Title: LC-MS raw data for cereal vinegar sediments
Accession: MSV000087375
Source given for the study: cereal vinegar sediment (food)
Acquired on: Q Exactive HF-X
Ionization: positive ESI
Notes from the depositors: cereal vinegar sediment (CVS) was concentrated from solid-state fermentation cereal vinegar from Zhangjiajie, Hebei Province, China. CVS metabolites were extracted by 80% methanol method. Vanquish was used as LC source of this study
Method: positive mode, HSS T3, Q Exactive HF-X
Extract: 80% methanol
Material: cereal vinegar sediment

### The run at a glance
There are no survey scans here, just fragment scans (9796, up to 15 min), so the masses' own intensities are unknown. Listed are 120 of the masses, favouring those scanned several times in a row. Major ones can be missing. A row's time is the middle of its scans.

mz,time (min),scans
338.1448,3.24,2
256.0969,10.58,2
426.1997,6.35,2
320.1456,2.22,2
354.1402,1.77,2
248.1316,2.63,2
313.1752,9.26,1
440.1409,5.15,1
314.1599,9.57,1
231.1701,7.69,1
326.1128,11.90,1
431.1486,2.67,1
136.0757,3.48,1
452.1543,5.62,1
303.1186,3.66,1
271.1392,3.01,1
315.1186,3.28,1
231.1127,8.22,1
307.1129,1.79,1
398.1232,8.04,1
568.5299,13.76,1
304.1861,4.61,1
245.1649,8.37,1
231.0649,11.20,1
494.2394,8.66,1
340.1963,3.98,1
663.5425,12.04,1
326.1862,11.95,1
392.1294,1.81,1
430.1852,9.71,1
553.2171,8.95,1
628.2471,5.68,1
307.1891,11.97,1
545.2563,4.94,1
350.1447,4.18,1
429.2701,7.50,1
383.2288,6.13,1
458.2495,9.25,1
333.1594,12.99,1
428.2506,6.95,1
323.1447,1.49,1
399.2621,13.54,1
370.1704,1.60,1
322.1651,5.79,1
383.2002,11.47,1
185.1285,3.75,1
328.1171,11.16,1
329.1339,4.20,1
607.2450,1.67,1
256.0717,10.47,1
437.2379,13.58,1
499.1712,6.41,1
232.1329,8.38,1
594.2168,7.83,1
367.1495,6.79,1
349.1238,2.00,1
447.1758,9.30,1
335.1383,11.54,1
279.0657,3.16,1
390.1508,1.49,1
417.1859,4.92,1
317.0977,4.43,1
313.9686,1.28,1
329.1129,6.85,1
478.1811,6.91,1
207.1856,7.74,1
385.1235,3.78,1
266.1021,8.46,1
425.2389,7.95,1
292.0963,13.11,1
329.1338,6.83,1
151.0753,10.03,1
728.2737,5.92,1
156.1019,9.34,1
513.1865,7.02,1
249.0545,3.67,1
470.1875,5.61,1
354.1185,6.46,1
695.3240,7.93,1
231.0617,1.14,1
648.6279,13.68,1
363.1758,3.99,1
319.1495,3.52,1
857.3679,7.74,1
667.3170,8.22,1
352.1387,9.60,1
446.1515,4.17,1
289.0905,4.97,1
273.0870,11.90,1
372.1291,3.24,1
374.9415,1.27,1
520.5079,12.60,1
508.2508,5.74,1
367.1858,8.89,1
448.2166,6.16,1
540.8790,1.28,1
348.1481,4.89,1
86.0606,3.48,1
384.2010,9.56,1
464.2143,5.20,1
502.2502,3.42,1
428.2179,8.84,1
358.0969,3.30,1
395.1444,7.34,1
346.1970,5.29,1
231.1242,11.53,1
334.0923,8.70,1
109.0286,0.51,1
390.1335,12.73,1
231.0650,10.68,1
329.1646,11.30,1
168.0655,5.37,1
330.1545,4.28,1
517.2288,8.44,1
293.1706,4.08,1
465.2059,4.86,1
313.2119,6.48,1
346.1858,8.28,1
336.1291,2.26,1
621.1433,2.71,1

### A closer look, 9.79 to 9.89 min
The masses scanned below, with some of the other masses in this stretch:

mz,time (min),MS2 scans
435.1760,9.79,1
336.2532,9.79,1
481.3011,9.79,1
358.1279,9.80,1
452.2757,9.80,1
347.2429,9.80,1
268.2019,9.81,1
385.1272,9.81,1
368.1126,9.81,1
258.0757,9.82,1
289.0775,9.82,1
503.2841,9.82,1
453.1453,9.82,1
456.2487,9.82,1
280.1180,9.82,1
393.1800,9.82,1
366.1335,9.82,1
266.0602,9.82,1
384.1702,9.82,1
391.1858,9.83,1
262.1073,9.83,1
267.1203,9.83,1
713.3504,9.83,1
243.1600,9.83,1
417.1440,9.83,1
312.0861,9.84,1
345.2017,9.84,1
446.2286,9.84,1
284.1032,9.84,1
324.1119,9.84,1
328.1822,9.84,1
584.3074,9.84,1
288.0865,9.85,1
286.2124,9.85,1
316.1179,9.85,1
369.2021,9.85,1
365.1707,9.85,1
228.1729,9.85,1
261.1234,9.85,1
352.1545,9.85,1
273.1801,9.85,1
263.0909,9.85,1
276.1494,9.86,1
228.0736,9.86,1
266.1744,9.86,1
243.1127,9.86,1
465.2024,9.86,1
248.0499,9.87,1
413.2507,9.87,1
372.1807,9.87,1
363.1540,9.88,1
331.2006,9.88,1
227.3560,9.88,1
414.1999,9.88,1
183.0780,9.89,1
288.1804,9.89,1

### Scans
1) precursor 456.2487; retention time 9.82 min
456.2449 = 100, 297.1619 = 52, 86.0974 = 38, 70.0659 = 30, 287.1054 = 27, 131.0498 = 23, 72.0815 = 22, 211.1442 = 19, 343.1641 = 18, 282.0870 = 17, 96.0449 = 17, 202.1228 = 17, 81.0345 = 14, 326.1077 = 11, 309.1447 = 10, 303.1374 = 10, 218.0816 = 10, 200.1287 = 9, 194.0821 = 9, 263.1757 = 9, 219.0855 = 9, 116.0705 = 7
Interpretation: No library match. Tentative formulas, best first: C25H34N3O5+, score 0.35. Low-mass fragments fit 116.0705 C5H10NO2+, 96.0449 C5H6NO+, 86.0974 C5H12N+, 81.0345 C5H5O+, 72.0815 C4H10N+, 70.0659 C4H8N+.

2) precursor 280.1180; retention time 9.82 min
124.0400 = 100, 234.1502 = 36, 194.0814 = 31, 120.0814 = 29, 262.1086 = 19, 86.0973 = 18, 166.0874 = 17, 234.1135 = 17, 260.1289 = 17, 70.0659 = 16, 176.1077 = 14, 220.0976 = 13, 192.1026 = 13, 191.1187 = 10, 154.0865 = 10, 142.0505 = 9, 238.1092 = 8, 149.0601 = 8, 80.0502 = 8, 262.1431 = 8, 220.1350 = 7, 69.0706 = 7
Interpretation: Likely formula C14H17NO5 ([M+H]+, ion C14H18NO5+). (p = 0.84).
Annotated peaks: 262.1086 C14H16NO4+ (loss of H2O); 238.1092 C12H16NO4+ (loss of C2H2O); 234.1135 C13H16NO3+ (loss of CH2O2); 220.0976 C12H14NO3+ (loss of C2H4O2); 194.0814 C10H12NO3+ (loss of C4H6O2); 192.1026 C11H14NO2+ (loss of C3H4O3); 176.1077 C11H14NO+; 166.0874 C9H12NO2+; 154.0865 C8H12NO2+; 149.0601 C9H9O2+; 142.0505 C6H8NO3+; 124.0400 C6H6NO2+; 120.0814 C8H10N+; 86.0973 C5H12N+; 80.0502 C5H6N+; 70.0659 C4H8N+; 69.0706 C5H9+

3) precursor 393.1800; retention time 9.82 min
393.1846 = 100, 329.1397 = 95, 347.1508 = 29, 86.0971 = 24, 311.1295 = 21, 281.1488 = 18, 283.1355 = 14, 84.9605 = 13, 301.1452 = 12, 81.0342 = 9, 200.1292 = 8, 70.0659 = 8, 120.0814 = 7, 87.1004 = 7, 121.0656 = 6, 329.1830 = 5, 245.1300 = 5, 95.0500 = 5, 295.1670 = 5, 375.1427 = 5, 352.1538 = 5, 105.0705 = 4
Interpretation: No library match. Formula: undetermined. Low-mass fragments fit 121.0656 C8H9O+, 120.0814 C8H10N+, 86.0971 C5H12N+, 81.0342 C5H5O+, 70.0659 C4H8N+.

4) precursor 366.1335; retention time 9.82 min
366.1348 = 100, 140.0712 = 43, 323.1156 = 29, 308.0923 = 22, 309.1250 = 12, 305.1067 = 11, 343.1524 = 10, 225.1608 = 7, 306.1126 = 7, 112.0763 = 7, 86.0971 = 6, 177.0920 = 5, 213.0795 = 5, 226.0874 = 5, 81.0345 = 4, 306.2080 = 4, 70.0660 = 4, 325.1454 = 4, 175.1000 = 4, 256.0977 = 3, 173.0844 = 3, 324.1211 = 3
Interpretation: Reads as metal adduct ion. (p = 0.53)

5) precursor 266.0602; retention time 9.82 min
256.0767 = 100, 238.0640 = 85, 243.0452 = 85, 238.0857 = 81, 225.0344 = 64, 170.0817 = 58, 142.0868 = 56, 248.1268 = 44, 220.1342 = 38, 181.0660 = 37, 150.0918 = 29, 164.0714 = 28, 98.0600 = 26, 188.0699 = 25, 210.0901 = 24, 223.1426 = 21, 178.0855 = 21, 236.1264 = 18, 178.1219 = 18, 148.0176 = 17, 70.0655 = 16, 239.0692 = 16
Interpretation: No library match. Formula: undetermined. Low-mass fragments fit 150.0918 C9H12NO+, 70.0655 C4H8N+.

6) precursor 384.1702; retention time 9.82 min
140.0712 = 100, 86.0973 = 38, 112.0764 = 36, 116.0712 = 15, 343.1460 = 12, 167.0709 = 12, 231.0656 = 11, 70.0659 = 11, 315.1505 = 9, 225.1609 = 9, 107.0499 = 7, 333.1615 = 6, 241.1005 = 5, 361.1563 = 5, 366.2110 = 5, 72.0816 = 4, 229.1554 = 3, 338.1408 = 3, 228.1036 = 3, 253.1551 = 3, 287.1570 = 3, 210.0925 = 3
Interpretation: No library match. Formula: undetermined. Low-mass fragments fit 140.0712 C7H10NO2+, 116.0712 C5H10NO2+, 112.0764 C6H10NO+, 107.0499 C7H7O+, 86.0973 C5H12N+, 70.0659 C4H8N+.

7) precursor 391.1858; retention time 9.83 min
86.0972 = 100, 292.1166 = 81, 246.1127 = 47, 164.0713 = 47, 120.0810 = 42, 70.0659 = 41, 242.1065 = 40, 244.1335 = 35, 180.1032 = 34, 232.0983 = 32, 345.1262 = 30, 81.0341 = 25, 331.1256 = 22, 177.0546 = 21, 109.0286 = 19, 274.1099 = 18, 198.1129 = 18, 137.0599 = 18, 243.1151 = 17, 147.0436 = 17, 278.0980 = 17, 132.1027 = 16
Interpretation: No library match. Formula: undetermined. Low-mass fragments fit 132.1027 C6H14NO2+, 120.0810 C8H10N+, 109.0286 C6H5O2+, 86.0972 C5H12N+, 81.0341 C5H5O+, 70.0659 C4H8N+.

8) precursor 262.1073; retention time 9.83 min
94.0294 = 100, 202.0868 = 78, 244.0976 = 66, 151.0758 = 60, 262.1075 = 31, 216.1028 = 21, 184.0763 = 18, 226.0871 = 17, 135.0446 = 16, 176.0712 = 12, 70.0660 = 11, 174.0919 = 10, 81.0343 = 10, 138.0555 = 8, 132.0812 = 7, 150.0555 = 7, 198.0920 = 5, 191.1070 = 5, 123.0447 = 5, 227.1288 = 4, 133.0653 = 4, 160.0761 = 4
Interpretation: Best ion formula, uncertain: C14H16NO4+. This ion alone may not settle the call. (p = 0.81).
Annotated peaks: 262.1075 precursor; 244.0976 C14H14NO3+ (loss of H2O); 226.0871 C14H12NO2+ (loss of 2 H2O); 216.1028 C13H14NO2+ (loss of CH2O2); 202.0868 C12H12NO2+ (loss of C2H4O2); 198.0920 C13H12NO+ (loss of CH2O2 + H2O); 191.1070 C12H15O2+ (loss of C2HNO2); 184.0763 C12H10NO+ (loss of C2H6O3); 176.0712 C10H10NO2+ (loss of C4H6O2); 174.0919 C11H12NO+ (loss of C3H4O3); 160.0761 C10H10NO+; 151.0758 C9H11O2+; 150.0555 C8H8NO2+; 138.0555 C7H8NO2+; 135.0446 C8H7O2+; 133.0653 C9H9O+; 132.0812 C9H10N+; 123.0447 C7H7O2+; 94.0294 C5H4NO+; 81.0343 C5H5O+; 70.0660 C4H8N+

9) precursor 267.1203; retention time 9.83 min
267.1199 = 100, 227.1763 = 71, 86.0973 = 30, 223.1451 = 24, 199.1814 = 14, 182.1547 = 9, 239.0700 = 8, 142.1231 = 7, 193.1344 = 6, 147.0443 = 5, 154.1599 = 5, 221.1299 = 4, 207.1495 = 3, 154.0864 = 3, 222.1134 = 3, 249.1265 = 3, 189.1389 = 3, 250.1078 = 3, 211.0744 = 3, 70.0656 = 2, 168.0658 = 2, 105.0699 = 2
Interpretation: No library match. Formula: undetermined.

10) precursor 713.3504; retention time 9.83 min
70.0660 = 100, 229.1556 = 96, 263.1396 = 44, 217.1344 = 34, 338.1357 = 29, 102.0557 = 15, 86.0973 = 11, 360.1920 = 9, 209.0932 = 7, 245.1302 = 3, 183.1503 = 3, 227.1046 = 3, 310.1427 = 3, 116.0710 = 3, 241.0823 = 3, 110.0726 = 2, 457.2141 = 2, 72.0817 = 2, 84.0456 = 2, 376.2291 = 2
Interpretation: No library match. Formula: undetermined. Low-mass fragments fit 102.0557 C4H8NO2+, 86.0973 C5H12N+, 70.0660 C4H8N+.

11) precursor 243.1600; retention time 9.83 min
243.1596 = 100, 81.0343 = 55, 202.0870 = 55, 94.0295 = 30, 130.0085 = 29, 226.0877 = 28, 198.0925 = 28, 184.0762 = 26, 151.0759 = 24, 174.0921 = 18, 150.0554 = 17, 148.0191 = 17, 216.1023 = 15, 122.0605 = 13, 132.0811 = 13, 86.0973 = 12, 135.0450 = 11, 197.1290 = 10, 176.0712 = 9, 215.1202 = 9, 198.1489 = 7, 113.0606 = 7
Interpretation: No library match. Formula: undetermined. Low-mass fragments fit 132.0811 C9H10N+, 113.0606 C6H9O2+, 86.0973 C5H12N+, 81.0343 C5H5O+.

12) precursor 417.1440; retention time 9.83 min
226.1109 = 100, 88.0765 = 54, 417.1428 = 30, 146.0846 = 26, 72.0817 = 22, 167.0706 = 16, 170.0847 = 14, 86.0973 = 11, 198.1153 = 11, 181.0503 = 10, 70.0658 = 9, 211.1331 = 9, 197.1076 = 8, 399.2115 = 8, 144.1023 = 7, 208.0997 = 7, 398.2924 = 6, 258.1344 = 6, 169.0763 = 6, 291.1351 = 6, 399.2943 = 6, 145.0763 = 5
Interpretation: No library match. Tentative formulas, best first: C24H21N2O5+, score 0.81. If right, neutral C24H20N2O5, [M+H]+. If C24H21N2O5+: fragment formulas: 197.1076 C13H13N2+, 181.0503 C9H9O4+, 169.0763 C11H9N2+, 167.0706 C9H11O3+, 145.0763 C9H9N2+, 88.0765 C4H10NO+, 72.0817 C4H10N+, 70.0658 C4H8N+.

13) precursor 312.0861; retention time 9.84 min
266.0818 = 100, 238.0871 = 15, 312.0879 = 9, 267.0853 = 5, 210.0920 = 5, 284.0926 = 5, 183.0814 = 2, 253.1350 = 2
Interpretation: Likely formula C17H13NO5 ([M+H]+, ion C17H14NO5+). (p = 0.73).
Annotated peaks: 312.0879 precursor; 284.0926 C16H14NO4+ (loss of CO); 266.0818 C16H12NO3+ (loss of CH2O2); 238.0871 C15H12NO2+ (loss of C2H2O3); 210.0920 C14H12NO+

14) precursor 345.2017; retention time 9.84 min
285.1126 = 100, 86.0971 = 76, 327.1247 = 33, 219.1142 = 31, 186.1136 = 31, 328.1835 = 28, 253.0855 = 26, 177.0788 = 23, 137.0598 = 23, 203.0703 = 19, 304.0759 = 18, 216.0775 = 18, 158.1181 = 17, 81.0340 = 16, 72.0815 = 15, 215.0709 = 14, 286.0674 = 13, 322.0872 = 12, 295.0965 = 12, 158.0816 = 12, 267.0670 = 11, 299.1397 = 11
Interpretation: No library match. Formula: undetermined. Low-mass fragments fit 158.1181 C8H16NO2+, 158.0816 C7H12NO3+, 86.0971 C5H12N+, 81.0340 C5H5O+, 72.0815 C4H10N+.

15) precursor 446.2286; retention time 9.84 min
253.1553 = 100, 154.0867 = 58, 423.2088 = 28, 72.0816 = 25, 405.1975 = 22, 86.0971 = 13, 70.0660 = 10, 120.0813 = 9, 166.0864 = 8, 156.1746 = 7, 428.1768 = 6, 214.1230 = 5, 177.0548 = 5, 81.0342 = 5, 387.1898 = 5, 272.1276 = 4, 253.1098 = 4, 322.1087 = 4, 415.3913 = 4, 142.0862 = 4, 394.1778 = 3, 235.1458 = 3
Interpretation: Ion formula C23H32N3O6+; adduct and structure open. This ion alone may not settle the call. (p = 0.94).
Annotated peaks: 253.1553 C13H21N2O3+; 214.1230 C14H16NO+; 177.0548 C10H9O3+; 166.0864 C9H12NO2+; 156.1746 C10H22N+; 154.0867 C8H12NO2+; 120.0813 C8H10N+; 86.0971 C5H12N+; 81.0342 C5H5O+; 72.0816 C4H10N+; 70.0660 C4H8N+

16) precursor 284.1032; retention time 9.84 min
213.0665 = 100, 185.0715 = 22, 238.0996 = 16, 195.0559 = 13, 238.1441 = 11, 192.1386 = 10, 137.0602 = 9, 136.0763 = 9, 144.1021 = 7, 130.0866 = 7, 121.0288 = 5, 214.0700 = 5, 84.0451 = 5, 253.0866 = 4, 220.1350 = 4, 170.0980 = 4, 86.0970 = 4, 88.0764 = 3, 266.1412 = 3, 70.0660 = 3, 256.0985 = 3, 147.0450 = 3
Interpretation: Tentatively 2-(9H-pyrido[3,4-b]indole-3-carbonylamino)propanoic acid, CC(NC(=O)c1cc2c(cn1)[nH]c1ccccc12)C(=O)O or a related isomer (C15H13N3O3, [M+H]+). (p = 0.52).
Annotated peaks: 213.0665 C12H9N2O2+ (loss of C3H5NO); 195.0559 C12H7N2O+ (loss of C3H7NO2); 185.0715 C11H9N2O+ (loss of C4H5NO2); 137.0602 C8H9O2+; 136.0763 C8H10NO+; 121.0288 C7H5O2+; 84.0451 C4H6NO+
Possible structures for C15H13N3O3 [M+H]+ (probability): 2-(9H-pyrido[3,4-b]indole-3-carbonylamino)propanoic acid, CC(NC(=O)c1cc2c(cn1)[nH]c1ccccc12)C(=O)O 37%; something else 63%

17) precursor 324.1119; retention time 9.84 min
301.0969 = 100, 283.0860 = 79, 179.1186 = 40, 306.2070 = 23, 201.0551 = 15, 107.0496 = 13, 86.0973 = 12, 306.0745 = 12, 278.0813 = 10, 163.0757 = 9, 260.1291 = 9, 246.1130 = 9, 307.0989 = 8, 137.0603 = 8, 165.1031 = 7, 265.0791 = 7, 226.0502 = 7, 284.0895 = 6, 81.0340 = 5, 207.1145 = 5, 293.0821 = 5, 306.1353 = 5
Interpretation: Reads as metal adduct ion. (p = 0.56)

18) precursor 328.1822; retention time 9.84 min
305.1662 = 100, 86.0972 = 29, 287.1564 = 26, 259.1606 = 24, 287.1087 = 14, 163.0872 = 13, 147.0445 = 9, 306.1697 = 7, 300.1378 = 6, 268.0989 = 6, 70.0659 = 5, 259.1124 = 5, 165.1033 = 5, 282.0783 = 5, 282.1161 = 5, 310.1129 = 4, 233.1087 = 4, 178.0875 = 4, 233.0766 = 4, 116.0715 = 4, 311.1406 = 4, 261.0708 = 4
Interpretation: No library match. Formula: undetermined. Low-mass fragments fit 86.0972 C5H12N+, 70.0659 C4H8N+.

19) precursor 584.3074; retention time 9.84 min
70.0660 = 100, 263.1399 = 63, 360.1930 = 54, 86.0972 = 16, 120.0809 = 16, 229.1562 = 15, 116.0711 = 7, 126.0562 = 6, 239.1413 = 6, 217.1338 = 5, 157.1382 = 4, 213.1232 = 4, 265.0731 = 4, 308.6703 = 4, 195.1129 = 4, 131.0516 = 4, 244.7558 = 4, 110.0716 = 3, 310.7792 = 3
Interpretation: Likely formula C30H41N5O7 ([M+H]+, ion C30H42N5O7+). (p = 0.91). Class: Polypeptides. This ion alone may not settle the call.
Annotated peaks: 360.1930 C19H26N3O4+; 263.1399 C14H19N2O3+; 229.1562 C11H21N2O3+; 217.1338 C13H17N2O+; 126.0562 C6H8NO2+; 120.0809 C8H10N+; 116.0711 C5H10NO2+; 86.0972 C5H12N+; 70.0660 C4H8N+

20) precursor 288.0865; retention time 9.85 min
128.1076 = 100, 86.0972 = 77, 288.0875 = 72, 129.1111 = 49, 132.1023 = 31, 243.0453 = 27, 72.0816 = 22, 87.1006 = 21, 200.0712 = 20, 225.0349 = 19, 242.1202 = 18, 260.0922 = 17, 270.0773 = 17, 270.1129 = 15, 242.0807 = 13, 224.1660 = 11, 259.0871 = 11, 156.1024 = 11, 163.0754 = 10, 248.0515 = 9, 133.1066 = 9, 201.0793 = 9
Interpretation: Likely formula C15H13NO5 ([M+H]+, ion C15H14NO5+).

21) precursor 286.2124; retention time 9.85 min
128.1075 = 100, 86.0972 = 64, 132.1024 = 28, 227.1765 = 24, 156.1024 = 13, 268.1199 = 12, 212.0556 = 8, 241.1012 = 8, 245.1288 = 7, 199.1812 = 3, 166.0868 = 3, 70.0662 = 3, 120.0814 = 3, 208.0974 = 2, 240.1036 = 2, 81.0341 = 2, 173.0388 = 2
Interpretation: Ion formula C14H28N3O3+; adduct and structure open. This ion alone may not settle the call. (p = 0.90).
Annotated peaks: 227.1765 C12H23N2O2+ (loss of C2H5NO); 156.1024 C8H14NO2+; 132.1024 C6H14NO2+; 128.1075 C7H14NO+; 86.0972 C5H12N+

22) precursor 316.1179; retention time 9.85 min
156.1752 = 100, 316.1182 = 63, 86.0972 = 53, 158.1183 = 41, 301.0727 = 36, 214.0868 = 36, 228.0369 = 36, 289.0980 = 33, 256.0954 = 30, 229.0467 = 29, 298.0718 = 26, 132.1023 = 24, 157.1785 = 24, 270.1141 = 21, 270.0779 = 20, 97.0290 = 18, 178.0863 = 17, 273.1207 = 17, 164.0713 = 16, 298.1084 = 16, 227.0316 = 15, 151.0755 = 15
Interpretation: Best ion formula, uncertain: C17H18NO5+.

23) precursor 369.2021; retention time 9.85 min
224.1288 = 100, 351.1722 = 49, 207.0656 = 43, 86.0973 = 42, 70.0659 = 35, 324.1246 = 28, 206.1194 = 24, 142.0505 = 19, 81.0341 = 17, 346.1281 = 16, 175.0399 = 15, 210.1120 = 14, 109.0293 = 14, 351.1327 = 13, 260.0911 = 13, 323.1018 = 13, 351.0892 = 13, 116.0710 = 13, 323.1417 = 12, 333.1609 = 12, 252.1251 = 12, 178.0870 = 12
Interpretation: Best ion formula, uncertain: C18H29N2O6+. This ion alone may not settle the call. (p = 0.55).
Annotated peaks: 252.1251 C13H18NO4+; 224.1288 C12H18NO3+; 207.0656 C11H11O4+; 206.1194 C12H16NO2+; 178.0870 C10H12NO2+; 175.0399 C10H7O3+; 142.0505 C6H8NO3+; 116.0710 C5H10NO2+; 109.0293 C6H5O2+; 86.0973 C5H12N+; 81.0341 C5H5O+; 70.0659 C4H8N+

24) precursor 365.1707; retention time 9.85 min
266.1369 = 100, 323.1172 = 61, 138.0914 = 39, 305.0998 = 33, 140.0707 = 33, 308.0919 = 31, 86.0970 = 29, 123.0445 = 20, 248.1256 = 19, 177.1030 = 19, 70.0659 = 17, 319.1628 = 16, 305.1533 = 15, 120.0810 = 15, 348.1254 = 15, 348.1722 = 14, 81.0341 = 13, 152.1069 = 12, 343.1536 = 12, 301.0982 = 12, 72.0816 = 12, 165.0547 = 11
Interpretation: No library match. Formula: undetermined. Low-mass fragments fit 123.0445 C7H7O2+, 120.0810 C8H10N+, 86.0970 C5H12N+, 81.0341 C5H5O+, 72.0816 C4H10N+, 70.0659 C4H8N+.

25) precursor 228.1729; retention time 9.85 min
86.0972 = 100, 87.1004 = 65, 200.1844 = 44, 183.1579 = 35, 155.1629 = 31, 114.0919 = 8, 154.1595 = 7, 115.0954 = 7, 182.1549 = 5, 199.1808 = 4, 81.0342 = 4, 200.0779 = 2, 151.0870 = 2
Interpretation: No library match. Formula: undetermined. Low-mass fragments fit 154.1595 C10H20N+, 114.0919 C6H12NO+, 86.0972 C5H12N+.

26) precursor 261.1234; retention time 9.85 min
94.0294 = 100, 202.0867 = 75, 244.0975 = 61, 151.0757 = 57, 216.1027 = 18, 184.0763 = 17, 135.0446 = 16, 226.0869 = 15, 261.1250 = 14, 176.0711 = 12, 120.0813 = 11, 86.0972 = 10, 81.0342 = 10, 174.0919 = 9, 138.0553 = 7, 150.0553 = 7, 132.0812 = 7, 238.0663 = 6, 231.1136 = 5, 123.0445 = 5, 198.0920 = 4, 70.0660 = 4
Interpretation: Ion formula C14H17N2O3+; adduct and structure open. (p = 0.99).
Annotated peaks: 261.1250 precursor; 244.0975 C14H14NO3+ (loss of NH3); 231.1136 C13H15N2O2+ (loss of CH2O); 226.0869 C14H12NO2+ (loss of H2O + NH3); 216.1027 C13H14NO2+ (loss of CH3NO); 202.0867 C12H12NO2+ (loss of C2H5NO); 198.0920 C13H12NO+ (loss of CH5NO2); 184.0763 C12H10NO+ (loss of C2H7NO2); 176.0711 C10H10NO2+ (loss of C4H7NO); 174.0919 C11H12NO+ (loss of C3H5NO2); 151.0757 C9H11O2+; 150.0553 C8H8NO2+; 138.0553 C7H8NO2+; 135.0446 C8H7O2+; 132.0812 C9H10N+; 123.0445 C7H7O2+; 120.0813 C8H10N+; 94.0294 C5H4NO+; 86.0972 C5H12N+; 81.0342 C5H5O+; 70.0660 C4H8N+

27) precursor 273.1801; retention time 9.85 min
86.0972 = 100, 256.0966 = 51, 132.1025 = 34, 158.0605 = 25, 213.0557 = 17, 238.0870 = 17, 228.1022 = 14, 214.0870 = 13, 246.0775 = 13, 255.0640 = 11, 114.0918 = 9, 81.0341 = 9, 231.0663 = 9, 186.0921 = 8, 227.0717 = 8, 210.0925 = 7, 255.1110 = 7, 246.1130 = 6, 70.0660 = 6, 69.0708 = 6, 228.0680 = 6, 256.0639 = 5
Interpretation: Likely formula C13H24N2O4 ([M+H]+, ion C13H25N2O4+).

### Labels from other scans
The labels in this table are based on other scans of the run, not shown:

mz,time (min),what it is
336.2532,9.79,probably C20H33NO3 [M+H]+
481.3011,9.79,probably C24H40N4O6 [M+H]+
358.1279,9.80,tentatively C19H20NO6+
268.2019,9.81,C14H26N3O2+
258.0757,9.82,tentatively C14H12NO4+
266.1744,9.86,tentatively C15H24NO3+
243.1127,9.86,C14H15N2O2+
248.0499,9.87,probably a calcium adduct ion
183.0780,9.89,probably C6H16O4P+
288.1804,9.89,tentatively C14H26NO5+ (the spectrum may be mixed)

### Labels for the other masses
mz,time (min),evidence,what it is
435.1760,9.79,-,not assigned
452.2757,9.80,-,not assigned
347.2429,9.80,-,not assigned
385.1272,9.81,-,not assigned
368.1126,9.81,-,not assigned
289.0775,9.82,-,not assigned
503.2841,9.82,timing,probably [M+Na]+ of the molecule that gives 481.3011 (C24H40N4O6)
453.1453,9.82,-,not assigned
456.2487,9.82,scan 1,not assigned
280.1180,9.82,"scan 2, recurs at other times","probably C14H17NO5 [M+H]+ (perhaps background, or a peak's tail)"
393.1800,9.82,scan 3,not assigned
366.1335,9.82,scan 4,probably a metal adduct ion
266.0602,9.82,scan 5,not assigned
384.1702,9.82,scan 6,not assigned
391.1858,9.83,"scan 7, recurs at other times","not assigned (perhaps background, or a peak's tail)"
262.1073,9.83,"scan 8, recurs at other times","tentatively C14H16NO4+ (perhaps background, or a peak's tail)"
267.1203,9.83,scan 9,not assigned
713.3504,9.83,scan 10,not assigned
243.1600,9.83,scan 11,not assigned
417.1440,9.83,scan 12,not assigned
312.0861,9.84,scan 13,probably C17H13NO5 [M+H]+
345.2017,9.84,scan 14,not assigned
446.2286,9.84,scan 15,probably C23H32N3O6+
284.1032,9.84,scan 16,"tentatively 2-(9H-pyrido[3,4-b]indole-3-carbonylamino)propanoic acid or an isomer, C15H13N3O3 [M+H]+"
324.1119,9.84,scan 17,probably a metal adduct ion
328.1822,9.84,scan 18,not assigned
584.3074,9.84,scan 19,probably C30H41N5O7 [M+H]+
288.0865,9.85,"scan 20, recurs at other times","probably C15H13NO5 [M+H]+ (perhaps background, or a peak's tail)"
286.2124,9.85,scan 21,probably C14H28N3O3+
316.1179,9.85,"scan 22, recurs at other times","tentatively C17H18NO5+ (perhaps background, or a peak's tail)"
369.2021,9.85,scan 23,tentatively C18H29N2O6+
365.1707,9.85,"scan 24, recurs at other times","not assigned (perhaps background, or a peak's tail)"
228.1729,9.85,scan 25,not assigned
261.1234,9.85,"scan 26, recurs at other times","C14H17N2O3+ (perhaps background, or a peak's tail)"
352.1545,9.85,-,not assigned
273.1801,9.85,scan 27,probably C13H24N2O4 [M+H]+
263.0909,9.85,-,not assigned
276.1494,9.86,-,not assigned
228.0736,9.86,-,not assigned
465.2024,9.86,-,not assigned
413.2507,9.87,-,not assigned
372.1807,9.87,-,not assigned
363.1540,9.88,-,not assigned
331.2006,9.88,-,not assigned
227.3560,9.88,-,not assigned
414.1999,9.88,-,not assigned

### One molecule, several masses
- At 9.79 min, 2 masses probably come from one molecule, C24H40N4O6: 481.3011 [M+H]+ and 503.2841 [M+Na]+.